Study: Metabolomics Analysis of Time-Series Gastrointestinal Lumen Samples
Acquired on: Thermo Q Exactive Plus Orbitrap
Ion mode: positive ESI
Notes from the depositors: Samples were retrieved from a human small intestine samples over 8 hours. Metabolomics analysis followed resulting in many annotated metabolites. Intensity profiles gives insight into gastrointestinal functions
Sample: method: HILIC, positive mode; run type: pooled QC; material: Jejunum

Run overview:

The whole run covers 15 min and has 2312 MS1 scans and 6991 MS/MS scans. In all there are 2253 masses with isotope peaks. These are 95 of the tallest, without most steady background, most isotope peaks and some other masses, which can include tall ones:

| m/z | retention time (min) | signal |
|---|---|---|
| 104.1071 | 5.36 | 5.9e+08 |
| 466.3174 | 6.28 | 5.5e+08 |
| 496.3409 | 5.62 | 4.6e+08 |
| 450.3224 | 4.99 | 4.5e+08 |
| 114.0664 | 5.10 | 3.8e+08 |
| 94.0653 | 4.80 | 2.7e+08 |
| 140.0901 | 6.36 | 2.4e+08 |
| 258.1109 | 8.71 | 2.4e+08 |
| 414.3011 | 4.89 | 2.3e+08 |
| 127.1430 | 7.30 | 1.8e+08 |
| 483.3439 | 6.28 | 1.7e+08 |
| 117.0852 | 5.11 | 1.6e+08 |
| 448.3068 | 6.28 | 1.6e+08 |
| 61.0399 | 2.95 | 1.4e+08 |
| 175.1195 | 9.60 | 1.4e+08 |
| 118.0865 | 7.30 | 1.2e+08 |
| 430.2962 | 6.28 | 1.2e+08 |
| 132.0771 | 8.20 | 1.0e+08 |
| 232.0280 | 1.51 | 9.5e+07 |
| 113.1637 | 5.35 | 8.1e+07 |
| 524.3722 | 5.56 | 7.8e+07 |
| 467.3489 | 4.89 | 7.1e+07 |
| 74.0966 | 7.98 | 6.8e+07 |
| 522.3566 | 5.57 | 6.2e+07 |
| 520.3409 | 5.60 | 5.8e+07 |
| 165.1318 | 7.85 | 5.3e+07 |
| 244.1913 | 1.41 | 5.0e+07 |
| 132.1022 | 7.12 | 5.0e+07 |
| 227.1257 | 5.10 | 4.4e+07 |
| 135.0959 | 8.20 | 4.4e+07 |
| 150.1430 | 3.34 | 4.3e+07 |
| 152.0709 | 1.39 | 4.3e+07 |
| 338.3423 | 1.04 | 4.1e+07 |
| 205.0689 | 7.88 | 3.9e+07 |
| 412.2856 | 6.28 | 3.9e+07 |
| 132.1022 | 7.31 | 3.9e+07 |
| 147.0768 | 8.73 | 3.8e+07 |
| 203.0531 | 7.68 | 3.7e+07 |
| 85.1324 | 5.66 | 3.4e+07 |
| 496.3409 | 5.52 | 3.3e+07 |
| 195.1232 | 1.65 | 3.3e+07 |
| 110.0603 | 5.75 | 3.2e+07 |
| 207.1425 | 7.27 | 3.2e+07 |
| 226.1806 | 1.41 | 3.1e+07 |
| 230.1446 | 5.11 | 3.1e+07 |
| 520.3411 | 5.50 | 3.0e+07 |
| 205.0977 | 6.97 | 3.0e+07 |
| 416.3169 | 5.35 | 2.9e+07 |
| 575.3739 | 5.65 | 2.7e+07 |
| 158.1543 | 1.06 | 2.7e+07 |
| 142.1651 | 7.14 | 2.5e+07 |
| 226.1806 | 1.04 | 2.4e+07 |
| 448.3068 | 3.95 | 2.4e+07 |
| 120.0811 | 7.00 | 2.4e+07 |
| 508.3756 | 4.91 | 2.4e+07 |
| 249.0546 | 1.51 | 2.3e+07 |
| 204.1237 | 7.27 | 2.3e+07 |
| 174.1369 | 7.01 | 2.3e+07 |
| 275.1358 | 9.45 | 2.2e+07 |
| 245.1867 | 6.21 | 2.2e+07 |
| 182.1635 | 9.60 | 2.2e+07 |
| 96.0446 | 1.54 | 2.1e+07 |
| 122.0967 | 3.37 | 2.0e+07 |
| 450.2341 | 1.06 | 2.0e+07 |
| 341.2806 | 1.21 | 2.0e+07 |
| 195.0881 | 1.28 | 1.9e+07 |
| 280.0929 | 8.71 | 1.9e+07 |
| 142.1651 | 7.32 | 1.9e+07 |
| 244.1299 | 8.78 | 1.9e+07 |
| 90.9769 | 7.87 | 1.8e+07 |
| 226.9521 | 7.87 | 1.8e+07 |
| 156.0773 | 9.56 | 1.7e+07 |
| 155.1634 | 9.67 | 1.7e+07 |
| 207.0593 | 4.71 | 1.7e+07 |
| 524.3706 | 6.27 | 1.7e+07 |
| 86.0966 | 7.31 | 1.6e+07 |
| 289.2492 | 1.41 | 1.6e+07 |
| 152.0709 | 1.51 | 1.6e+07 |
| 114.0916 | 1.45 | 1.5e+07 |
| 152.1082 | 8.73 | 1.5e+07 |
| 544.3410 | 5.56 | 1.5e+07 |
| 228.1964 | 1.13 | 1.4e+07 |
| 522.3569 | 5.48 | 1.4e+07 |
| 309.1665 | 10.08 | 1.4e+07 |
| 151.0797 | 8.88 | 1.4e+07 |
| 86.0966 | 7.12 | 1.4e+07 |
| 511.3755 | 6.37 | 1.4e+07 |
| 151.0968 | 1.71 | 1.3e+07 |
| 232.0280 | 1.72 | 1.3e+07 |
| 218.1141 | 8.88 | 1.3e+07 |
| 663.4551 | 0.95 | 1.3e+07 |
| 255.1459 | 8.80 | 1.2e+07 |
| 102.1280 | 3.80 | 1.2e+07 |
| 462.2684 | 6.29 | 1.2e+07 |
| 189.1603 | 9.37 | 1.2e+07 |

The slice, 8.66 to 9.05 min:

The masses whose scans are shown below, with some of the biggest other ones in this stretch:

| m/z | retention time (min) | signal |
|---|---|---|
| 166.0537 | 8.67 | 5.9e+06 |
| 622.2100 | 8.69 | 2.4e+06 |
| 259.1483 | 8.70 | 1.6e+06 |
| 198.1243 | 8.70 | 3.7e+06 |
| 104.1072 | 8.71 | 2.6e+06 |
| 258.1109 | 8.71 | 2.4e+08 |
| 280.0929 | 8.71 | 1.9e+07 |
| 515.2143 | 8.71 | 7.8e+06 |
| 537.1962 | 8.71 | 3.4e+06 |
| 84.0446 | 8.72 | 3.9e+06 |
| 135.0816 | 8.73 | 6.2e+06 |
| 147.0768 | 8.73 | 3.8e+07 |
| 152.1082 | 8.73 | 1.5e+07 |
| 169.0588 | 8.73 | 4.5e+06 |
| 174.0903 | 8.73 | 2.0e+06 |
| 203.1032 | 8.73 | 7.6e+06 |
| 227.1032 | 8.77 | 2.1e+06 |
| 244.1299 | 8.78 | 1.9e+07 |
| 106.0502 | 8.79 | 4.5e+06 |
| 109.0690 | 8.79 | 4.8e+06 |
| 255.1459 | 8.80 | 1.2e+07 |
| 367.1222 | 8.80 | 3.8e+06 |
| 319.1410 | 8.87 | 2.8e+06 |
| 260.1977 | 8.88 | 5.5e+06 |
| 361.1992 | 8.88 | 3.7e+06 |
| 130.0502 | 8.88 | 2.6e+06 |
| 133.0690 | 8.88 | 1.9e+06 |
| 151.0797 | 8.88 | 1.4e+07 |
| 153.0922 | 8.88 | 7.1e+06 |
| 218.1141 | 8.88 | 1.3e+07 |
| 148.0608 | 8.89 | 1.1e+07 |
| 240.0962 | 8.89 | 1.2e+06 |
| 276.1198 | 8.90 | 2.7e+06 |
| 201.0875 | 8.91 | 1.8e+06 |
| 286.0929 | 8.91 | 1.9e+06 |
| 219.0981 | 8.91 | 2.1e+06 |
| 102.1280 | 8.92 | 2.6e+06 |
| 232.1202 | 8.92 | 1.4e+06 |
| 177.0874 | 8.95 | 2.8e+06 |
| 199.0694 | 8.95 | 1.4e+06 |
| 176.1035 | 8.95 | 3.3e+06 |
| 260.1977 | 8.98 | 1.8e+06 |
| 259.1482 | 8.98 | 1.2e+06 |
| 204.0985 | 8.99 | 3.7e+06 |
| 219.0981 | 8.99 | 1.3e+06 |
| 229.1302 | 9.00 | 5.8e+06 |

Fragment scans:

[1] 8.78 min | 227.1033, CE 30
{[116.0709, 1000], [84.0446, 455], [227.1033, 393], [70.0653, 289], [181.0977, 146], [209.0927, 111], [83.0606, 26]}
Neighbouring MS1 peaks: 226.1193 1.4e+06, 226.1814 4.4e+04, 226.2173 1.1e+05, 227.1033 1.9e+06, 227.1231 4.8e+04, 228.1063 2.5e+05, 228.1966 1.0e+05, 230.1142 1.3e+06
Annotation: PyroGlu-Pro, C10H14N2O4, [M+H]+, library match (level 2). SMILES O=C1CCC(C(=O)N2CCCC2C(=O)O)N1.
Peak formulas, by exact mass: 70.0653 C4H8N+ pyrrolinium (proline/pyrrolidine immonium); 84.0446 C4H6NO+ (*C1CCC(=O)N1); 116.0709 C5H10NO2+ (loss of C5H5NO2); 181.0977 C9H13N2O2+ (loss of CH2O2); 209.0927 C10H13N2O3+ (loss of H2O); 227.1033 C10H15N2O4+ precursor

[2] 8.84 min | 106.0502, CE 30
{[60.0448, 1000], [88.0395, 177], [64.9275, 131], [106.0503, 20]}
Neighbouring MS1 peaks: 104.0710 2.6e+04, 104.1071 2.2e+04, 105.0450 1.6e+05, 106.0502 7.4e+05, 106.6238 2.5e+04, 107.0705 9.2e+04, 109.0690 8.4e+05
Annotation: Likely SERINE, NC(CO)C(=O)O (C3H7NO3, [M+H]+). (p = 0.82).
Ranked candidates for C3H7NO3 [M+H]+: SERINE, NC(CO)C(=O)O, p=0.82; something else, p=0.18
Peak formulas, by exact mass: 60.0448 C2H6NO+ (loss of CH2O2); 88.0395 C3H6NO2+ (loss of H2O); 106.0503 C3H8NO3+ precursor

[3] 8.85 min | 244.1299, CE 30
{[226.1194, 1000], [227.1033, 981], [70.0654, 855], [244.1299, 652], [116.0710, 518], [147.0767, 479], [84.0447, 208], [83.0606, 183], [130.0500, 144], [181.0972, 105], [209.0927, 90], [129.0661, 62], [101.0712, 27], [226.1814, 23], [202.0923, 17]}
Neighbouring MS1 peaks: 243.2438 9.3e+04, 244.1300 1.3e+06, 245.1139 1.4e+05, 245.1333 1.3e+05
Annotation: Comes out with scan 1, and the two masses fit one molecule, C10H14N2O4, as [M+H]+ there and [M+NH4]+ here. Without that clue: [M+H]+ of C10H17N3O4; a weak lead is glutaminylproline, NC(=O)CCC(N)C(=O)N1CCCC1C(=O)O or something close to it. (p = 0.61). Likely class: Carboxylic acids and derivatives.
Peak formulas, by exact mass: 70.0654 C4H8N+ (loss of C6H10N2O4); 83.0606 C4H7N2+ (loss of C6H11NO4); 84.0447 C4H6NO+ (loss of C6H12N2O3); 116.0710 C5H10NO2+ (loss of C5H8N2O2); 129.0661 C5H9N2O2+ (loss of C5H9NO2); 130.0500 C5H8NO3+ (loss of C5H10N2O); 147.0767 C5H11N2O3+ (loss of C5H7NO); 181.0972 C9H13N2O2+ (loss of CH5NO2); 209.0927 C10H13N2O3+ (loss of H2O + NH3); 226.1194 C10H16N3O3+ (loss of H2O); 227.1033 C10H15N2O4+ (loss of NH3); 244.1299 C10H18N3O4+ precursor

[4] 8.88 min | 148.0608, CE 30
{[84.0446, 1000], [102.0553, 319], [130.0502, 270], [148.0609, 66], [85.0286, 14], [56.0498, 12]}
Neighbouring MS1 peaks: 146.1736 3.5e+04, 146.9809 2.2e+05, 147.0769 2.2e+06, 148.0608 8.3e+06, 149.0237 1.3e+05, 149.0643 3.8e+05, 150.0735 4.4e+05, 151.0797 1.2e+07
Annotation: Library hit: glutamic acid; C5H9NO4; [M+H]+; NC(CCC(=O)O)C(=O)O.
Peak formulas, by exact mass: 56.0498 C3H6N+ (loss of C2H4O4); 84.0446 C4H6NO+ (loss of CH2O2 + H2O); 85.0286 C4H5O2+ (loss of CH5NO2); 102.0553 C4H8NO2+ (loss of CH2O2); 130.0502 C5H8NO3+ (loss of H2O); 148.0609 C5H10NO4+ precursor

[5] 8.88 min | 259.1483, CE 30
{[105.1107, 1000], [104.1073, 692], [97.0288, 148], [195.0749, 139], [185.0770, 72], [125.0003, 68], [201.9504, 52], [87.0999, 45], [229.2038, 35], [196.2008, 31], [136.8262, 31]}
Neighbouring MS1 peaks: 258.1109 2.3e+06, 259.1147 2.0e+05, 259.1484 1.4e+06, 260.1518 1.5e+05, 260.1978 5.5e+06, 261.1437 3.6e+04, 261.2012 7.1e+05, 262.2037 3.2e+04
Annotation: Low-mass fragments fit 104.1073 C5H14NO+, 97.0288 C5H5O2+. Commonly read as 104.1073 (choline), though other structures fit.

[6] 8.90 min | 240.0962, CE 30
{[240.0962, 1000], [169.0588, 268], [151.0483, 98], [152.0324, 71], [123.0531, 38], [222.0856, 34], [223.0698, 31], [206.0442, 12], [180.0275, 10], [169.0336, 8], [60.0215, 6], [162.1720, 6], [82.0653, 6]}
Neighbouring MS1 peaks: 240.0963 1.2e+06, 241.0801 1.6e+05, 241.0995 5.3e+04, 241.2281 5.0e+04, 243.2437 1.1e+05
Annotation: [M+Na]+ of C8H15N3O4: Alanyl-l-glutamine, CC(N)C(=O)NC(CCC(N)=O)C(=O)O, or an isomer much like it. (p = 0.97). Likely class: Carboxylic acids and derivatives.
Peak formulas, by exact mass: 123.0531 C4H8N2NaO+ (loss of C4H7NO3); 151.0483 C5H8N2NaO2+ (loss of C3H7NO2); 152.0324 C5H7NNaO3+ (loss of C3H8N2O); 169.0588 C5H10N2NaO3+ (loss of C3H5NO); 222.0856 C8H13N3NaO3+ (loss of H2O); 223.0698 C8H12N2NaO4+ (loss of NH3); 240.0962 C8H15N3NaO4+ precursor

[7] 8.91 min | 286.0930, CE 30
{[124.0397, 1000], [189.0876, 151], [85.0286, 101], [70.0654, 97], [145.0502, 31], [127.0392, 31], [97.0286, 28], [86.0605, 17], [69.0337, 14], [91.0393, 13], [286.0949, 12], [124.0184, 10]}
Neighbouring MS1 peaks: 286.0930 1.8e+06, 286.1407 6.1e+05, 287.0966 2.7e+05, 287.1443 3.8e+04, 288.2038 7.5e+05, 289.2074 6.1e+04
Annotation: Ion formula C12H16NO7+; adduct and structure open. (p = 1.00).
Peak formulas, by exact mass: 70.0654 C4H8N+; 85.0286 C4H5O2+; 124.0397 C6H6NO2+ (loss of C6H10O5); 286.0949 C12H16NO7+ precursor

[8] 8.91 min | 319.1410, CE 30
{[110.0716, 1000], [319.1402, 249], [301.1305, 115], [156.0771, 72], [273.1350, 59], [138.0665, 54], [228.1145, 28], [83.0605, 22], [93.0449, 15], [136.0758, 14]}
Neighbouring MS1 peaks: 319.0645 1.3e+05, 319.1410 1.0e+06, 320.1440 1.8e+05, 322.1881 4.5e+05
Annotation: [M+H]+ of C15H18N4O4; a weak lead is histidyltyrosine, NC(Cc1cnc[nH]1)C(=O)NC(Cc1ccc(O)cc1)C(=O)O or something close to it. (p = 0.52).
Ranked candidates for C15H18N4O4 [M+H]+: histidyltyrosine, NC(Cc1cnc[nH]1)C(=O)NC(Cc1ccc(O)cc1)C(=O)O, p=0.35; something else, p=0.65
Peak formulas, by exact mass: 110.0716 C5H8N3+; 138.0665 C6H8N3O+ (loss of C9H11NO3); 156.0771 C6H10N3O2+ (loss of C9H9NO2); 273.1350 C14H17N4O2+ (loss of CH2O2); 301.1305 C15H17N4O3+ (loss of H2O); 319.1402 C15H19N4O4+ precursor

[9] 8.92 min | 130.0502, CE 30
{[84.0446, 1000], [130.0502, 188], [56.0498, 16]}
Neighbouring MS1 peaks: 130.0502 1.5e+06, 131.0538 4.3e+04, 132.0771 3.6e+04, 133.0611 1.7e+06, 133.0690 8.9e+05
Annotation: Comes out with scan 4, and the two masses fit one molecule, C5H9NO4, as [M+H]+ there and [M+H-H2O]+ here. The ion is then C5H8NO3+.
Ranked candidates for C5H7NO3 [M+H]+: Pyroglutamic acid, O=C1CCC(C(=O)O)N1, p=0.34; 2-methylidene-1,3-oxazolidine-4-carboxylic acid, C=C1NC(C(=O)O)CO1, p=0.08; something else, p=0.58
Peak formulas, by exact mass: 84.0446 C4H6NO+ (loss of CH2O2); 130.0502 C5H8NO3+ precursor

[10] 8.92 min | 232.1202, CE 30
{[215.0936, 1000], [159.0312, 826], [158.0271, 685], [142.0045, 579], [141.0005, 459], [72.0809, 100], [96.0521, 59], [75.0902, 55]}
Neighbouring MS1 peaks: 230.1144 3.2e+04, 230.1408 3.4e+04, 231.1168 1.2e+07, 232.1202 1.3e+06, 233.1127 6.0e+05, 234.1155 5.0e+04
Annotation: Precursor loses NH3 to 215.0936. Low-mass fragments fit 72.0809 C4H10N+.

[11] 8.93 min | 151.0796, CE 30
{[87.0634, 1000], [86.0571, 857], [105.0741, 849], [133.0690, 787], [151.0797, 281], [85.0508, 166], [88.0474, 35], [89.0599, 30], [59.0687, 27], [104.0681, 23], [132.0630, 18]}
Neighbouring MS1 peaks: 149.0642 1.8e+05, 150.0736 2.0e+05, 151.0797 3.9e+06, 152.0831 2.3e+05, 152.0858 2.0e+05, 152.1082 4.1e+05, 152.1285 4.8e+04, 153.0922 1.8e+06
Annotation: Precursor loses H2O to 133.0690, CH2O2 to 105.0741, CH2O2 + H2O to 87.0634.

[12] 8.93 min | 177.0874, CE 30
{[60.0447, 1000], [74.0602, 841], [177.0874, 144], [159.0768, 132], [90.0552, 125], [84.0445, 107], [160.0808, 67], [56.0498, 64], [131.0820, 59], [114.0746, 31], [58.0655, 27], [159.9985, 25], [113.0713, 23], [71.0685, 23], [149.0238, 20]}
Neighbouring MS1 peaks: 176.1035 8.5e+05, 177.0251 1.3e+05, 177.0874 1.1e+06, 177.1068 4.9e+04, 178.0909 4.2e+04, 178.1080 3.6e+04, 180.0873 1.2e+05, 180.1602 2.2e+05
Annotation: [M+H]+ of C6H12N2O4; a weak lead is H-ser-ala-oh, CC(NC(=O)C(N)CO)C(=O)O or something close to it. (p = 0.60). Likely class: Carboxylic acids and derivatives.
Peak formulas, by exact mass: 56.0498 C3H6N+ (loss of C3H7NO4); 60.0447 C2H6NO+ (loss of C4H7NO3); 74.0602 C3H8NO+ (loss of C3H5NO3); 84.0445 C4H6NO+ (loss of C2H7NO3); 90.0552 C3H8NO2+ (loss of C3H5NO2); 131.0820 C5H11N2O2+ (loss of CH2O2); 159.0768 C6H11N2O3+ (loss of H2O); 177.0874 C6H13N2O4+ precursor

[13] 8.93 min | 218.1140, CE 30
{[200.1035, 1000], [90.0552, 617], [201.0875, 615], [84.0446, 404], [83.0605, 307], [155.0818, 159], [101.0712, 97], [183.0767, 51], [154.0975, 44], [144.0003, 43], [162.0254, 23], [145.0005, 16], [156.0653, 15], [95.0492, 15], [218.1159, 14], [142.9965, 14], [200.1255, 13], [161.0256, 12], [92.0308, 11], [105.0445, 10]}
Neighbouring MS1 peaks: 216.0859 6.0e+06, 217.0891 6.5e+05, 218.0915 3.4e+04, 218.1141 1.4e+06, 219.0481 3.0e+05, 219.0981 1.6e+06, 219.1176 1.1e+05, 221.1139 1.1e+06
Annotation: Elutes with scan 6, and the two masses fit one molecule, C8H15N3O4, as [M+Na]+ there and [M+H]+ here. From this scan alone: [M+H]+ of C8H15N3O4; a weak lead is H-Gln-Ala-OH, CC(NC(=O)C(N)CCC(N)=O)C(=O)O or something close to it. (p = 0.53). Likely class: Carboxylic acids and derivatives.
Peak formulas, by exact mass: 83.0605 C4H7N2+ (loss of C4H9NO4); 84.0446 C4H6NO+ (loss of C4H10N2O3); 90.0552 C3H8NO2+ (loss of C5H8N2O2); 101.0712 C4H9N2O+ (loss of C4H7NO3); 154.0975 C7H12N3O+ (loss of CH2O2 + H2O); 155.0818 C7H11N2O2+ (loss of CH5NO2); 183.0767 C8H11N2O3+ (loss of H2O + NH3); 200.1035 C8H14N3O3+ (loss of H2O); 201.0875 C8H13N2O4+ (loss of NH3); 218.1159 C8H16N3O4+ precursor

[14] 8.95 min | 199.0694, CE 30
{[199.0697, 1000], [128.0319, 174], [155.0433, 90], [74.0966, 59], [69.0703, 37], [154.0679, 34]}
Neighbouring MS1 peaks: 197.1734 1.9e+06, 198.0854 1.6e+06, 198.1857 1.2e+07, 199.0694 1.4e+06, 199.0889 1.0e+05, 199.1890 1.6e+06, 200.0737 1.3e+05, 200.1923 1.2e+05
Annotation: Elutes with scan 12, and the two masses fit one molecule, C6H12N2O4, as [M+H]+ there and [M+Na]+ here. So this ion is probably C6H12N2NaO4+.
Peak formulas, by exact mass: 69.0703 C5H9+ (loss of CH3N2NaO4); 74.0966 C4H12N+ (loss of C2NNaO4); 128.0319 C3H7NNaO3+ (loss of C3H5NO); 155.0433 C4H8N2NaO3+ (loss of C2H4O); 199.0697 C6H12N2NaO4+ precursor

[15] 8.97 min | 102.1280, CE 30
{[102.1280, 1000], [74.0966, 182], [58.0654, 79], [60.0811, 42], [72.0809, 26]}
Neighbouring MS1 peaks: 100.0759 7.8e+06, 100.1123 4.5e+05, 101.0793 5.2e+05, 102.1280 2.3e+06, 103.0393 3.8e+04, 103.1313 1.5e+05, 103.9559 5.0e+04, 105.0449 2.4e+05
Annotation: Tentatively Triethylamine, CCN(CC)CC (C6H15N, [M+H]+). (p = 0.60).
Ranked candidates for C6H15N [M+H]+: Triethylamine, CCN(CC)CC, p=0.60; something else, p=0.40
Peak formulas, by exact mass: 58.0654 C3H8N+ (loss of C3H8); 60.0811 C3H10N+ (loss of C3H6); 72.0809 C4H10N+ (loss of C2H6); 74.0966 C4H12N+ (loss of C2H4); 102.1280 C6H16N+ precursor

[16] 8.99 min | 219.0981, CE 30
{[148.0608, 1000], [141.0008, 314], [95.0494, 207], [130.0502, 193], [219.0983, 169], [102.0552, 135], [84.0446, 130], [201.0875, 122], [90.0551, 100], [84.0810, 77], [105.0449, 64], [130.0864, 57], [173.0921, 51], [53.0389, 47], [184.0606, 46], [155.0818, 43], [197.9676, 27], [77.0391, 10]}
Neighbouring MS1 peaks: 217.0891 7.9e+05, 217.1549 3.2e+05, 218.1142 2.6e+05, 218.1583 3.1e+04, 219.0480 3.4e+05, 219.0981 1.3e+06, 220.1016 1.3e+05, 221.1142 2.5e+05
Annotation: Likely Alanine glutamate, CC(N)C(=O)NC(CCC(=O)O)C(=O)O or a close isomer (C8H14N2O5, [M+H]+). (p = 0.78). Likely class: Carboxylic acids and derivatives.
Peak formulas, by exact mass: 53.0389 C4H5+ (loss of C4H10N2O5); 84.0446 C4H6NO+ (loss of C4H9NO4); 84.0810 C5H10N+ (loss of C3H5NO5); 90.0551 C3H8NO2+ (loss of C5H7NO3); 95.0494 C6H7O+ (loss of C2H8N2O4); 102.0552 C4H8NO2+ (loss of C4H7NO3); 105.0449 C6H5N2+; 130.0502 C5H8NO3+ (loss of C3H7NO2); 130.0864 C6H12NO2+ (loss of C2H3NO3); 148.0608 C5H10NO4+ (loss of C3H5NO); 155.0818 C7H11N2O2+ (loss of CH2O2 + H2O); 173.0921 C7H13N2O3+ (loss of CH2O2); 184.0606 C8H10NO4+ (loss of H2O + NH3); 201.0875 C8H13N2O4+ (loss of H2O); 219.0983 C8H15N2O5+ precursor

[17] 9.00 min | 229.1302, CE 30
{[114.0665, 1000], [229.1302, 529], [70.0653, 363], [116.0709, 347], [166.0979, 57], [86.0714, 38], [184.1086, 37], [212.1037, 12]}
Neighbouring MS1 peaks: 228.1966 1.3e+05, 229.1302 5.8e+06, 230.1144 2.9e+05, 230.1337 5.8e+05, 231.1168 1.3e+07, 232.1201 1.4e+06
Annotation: C9H16N4O3, seen as [M+H]+. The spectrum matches N(delta)-(5-Methyl-4-oxo-2-imidazolin-2-yl)ornithine, CC1N=C(NCCCC(N)C(=O)O)NC1=O (MSI level 2). Ambiguous: Cc1[nH]c(NCCCC(N)C(=O)O)nc1O fits too.
Peak formulas, by exact mass: 70.0653 C4H8N+ (loss of C5H9N3O3); 86.0714 C3H8N3+ (loss of C6H9NO3); 114.0665 C4H8N3O+ (loss of C5H9NO2); 116.0709 C5H10NO2+ (loss of C4H7N3O); 166.0979 C8H12N3O+ (loss of CH5NO2); 184.1086 C8H14N3O2+ (loss of CH3NO); 212.1037 C9H14N3O3+ (loss of NH3); 229.1302 C9H17N4O3+ precursor

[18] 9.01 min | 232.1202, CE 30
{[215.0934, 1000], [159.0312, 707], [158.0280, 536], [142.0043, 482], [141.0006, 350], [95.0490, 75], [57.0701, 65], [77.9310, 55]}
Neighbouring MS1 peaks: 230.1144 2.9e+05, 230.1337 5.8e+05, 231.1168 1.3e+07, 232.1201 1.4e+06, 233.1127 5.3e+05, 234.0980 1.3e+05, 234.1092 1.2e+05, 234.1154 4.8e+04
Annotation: Precursor loses NH3 to 215.0934. Low-mass fragments fit 95.0490 C6H7O+, 57.0701 C4H9+.

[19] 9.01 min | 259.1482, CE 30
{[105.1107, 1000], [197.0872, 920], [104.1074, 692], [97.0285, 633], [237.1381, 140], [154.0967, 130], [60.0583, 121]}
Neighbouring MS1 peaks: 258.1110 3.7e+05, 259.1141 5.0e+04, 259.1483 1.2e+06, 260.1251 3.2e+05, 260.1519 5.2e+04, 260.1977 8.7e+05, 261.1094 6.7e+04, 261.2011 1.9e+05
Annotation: Low-mass fragments fit 104.1074 C5H14NO+, 97.0285 C5H5O2+. Commonly read as 104.1074 (choline), though other structures fit.

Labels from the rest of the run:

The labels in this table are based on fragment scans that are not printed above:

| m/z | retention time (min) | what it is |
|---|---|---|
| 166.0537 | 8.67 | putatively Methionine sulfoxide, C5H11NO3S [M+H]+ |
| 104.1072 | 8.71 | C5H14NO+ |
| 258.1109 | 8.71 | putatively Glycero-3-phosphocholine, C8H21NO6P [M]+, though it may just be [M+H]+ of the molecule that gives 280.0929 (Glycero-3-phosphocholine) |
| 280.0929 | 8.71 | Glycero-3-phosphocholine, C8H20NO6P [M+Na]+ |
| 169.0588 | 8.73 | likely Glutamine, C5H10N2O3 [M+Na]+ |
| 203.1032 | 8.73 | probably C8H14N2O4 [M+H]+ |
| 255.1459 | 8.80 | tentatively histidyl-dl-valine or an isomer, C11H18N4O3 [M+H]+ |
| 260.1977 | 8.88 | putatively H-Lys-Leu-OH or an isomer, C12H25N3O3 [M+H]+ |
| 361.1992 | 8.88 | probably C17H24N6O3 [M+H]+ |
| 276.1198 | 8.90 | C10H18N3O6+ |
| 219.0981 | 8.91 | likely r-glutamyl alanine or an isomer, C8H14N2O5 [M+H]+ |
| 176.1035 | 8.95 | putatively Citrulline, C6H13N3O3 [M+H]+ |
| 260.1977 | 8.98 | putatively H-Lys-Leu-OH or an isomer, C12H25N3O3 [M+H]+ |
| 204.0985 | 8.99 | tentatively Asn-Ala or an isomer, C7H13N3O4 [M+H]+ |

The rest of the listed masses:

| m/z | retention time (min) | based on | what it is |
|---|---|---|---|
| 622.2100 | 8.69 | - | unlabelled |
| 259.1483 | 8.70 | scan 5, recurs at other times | unlabelled (perhaps background, or a peak's tail) |
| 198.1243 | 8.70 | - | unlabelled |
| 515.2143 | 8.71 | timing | probably [2M+H]+ of the molecule that gives 280.0929 (Glycero-3-phosphocholine) |
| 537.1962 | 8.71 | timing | probably [2M+Na]+ of the molecule that gives 280.0929 (Glycero-3-phosphocholine) |
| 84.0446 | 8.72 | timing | probably an in-source fragment of the molecule that gives 227.1032 (putatively PyroGlu-Pro) |
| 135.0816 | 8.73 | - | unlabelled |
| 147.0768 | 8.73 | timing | probably [M+H]+ of the molecule that gives 169.0588 (likely Glutamine) |
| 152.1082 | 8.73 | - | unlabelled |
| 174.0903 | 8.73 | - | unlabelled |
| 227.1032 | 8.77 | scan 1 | putatively PyroGlu-Pro, C10H14N2O4 [M+H]+ |
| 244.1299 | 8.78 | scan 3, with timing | tentatively glutaminylproline or an isomer, C10H17N3O4 [M+H]+, though it may just be [M+NH4]+ of the molecule that gives 227.1032 (putatively PyroGlu-Pro) |
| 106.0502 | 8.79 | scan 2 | likely SERINE, C3H7NO3 [M+H]+ |
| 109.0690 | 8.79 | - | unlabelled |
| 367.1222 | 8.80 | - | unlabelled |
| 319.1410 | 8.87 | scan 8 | tentatively histidyltyrosine or an isomer, C15H18N4O4 [M+H]+ |
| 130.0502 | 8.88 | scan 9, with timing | probably [M+H-H2O]+ of the molecule that gives 148.0608 (putatively glutamic acid) |
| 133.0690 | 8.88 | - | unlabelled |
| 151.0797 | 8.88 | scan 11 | unlabelled |
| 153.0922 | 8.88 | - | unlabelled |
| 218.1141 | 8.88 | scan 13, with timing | tentatively H-Gln-Ala-OH or an isomer, C8H15N3O4 [M+H]+, though it may just be [M+H]+ of the molecule that gives 240.0962 (Alanyl-l-glutamine or an isomer) |
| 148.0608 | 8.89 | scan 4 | putatively glutamic acid, C5H9NO4 [M+H]+ |
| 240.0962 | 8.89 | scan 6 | Alanyl-l-glutamine or an isomer, C8H15N3O4 [M+Na]+ |
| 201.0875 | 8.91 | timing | probably [M+H-H2O]+ of the molecule that gives 219.0981 (likely r-glutamyl alanine or an isomer) |
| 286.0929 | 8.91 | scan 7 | C12H16NO7+ |
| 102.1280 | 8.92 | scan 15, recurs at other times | tentatively Triethylamine, C6H15N [M+H]+, usually a lab contaminant (perhaps background, or a peak's tail) |
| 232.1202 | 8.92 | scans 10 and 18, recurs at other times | unlabelled (perhaps background, or a peak's tail) |
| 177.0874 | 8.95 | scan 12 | tentatively H-ser-ala-oh or an isomer, C6H12N2O4 [M+H]+ |
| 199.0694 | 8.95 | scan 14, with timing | probably [M+Na]+ of the molecule that gives 177.0874 (tentatively H-ser-ala-oh or an isomer) |
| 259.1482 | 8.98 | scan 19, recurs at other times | unlabelled (perhaps background, or a peak's tail) |
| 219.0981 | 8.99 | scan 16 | likely Alanine glutamate or an isomer, C8H14N2O5 [M+H]+ |
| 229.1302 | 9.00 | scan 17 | putatively N(delta)-(5-Methyl-4-oxo-2-imidazolin-2-yl)ornithine or an isomer, C9H16N4O3 [M+H]+ |

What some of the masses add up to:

- At 8.71 min, 3 masses probably come from one molecule, Glycero-3-phosphocholine (C8H20NO6P): 280.0929 [M+Na]+, 515.2143 [2M+H]+ and 537.1962 [2M+Na]+.
- At 8.73 min, 2 masses probably come from one molecule, likely Glutamine (C5H10N2O3): 169.0588 [M+Na]+ and 147.0768 [M+H]+.
- At 8.77 min, 2 masses probably come from one molecule, putatively PyroGlu-Pro (C10H14N2O4): 227.1032 [M+H]+ and 84.0446 fragment.
- At 8.89 min, 2 masses probably come from one molecule, putatively glutamic acid (C5H9NO4): 148.0608 [M+H]+ and 130.0502 [M+H-H2O]+.
- At 8.91 min, 2 masses probably come from one molecule, likely r-glutamyl alanine or an isomer (C8H14N2O5): 219.0981 [M+H]+ and 201.0875 [M+H-H2O]+.
- At 8.95 min, 2 masses probably come from one molecule, tentatively H-ser-ala-oh or an isomer (C6H12N2O4): 177.0874 [M+H]+ and 199.0694 [M+Na]+.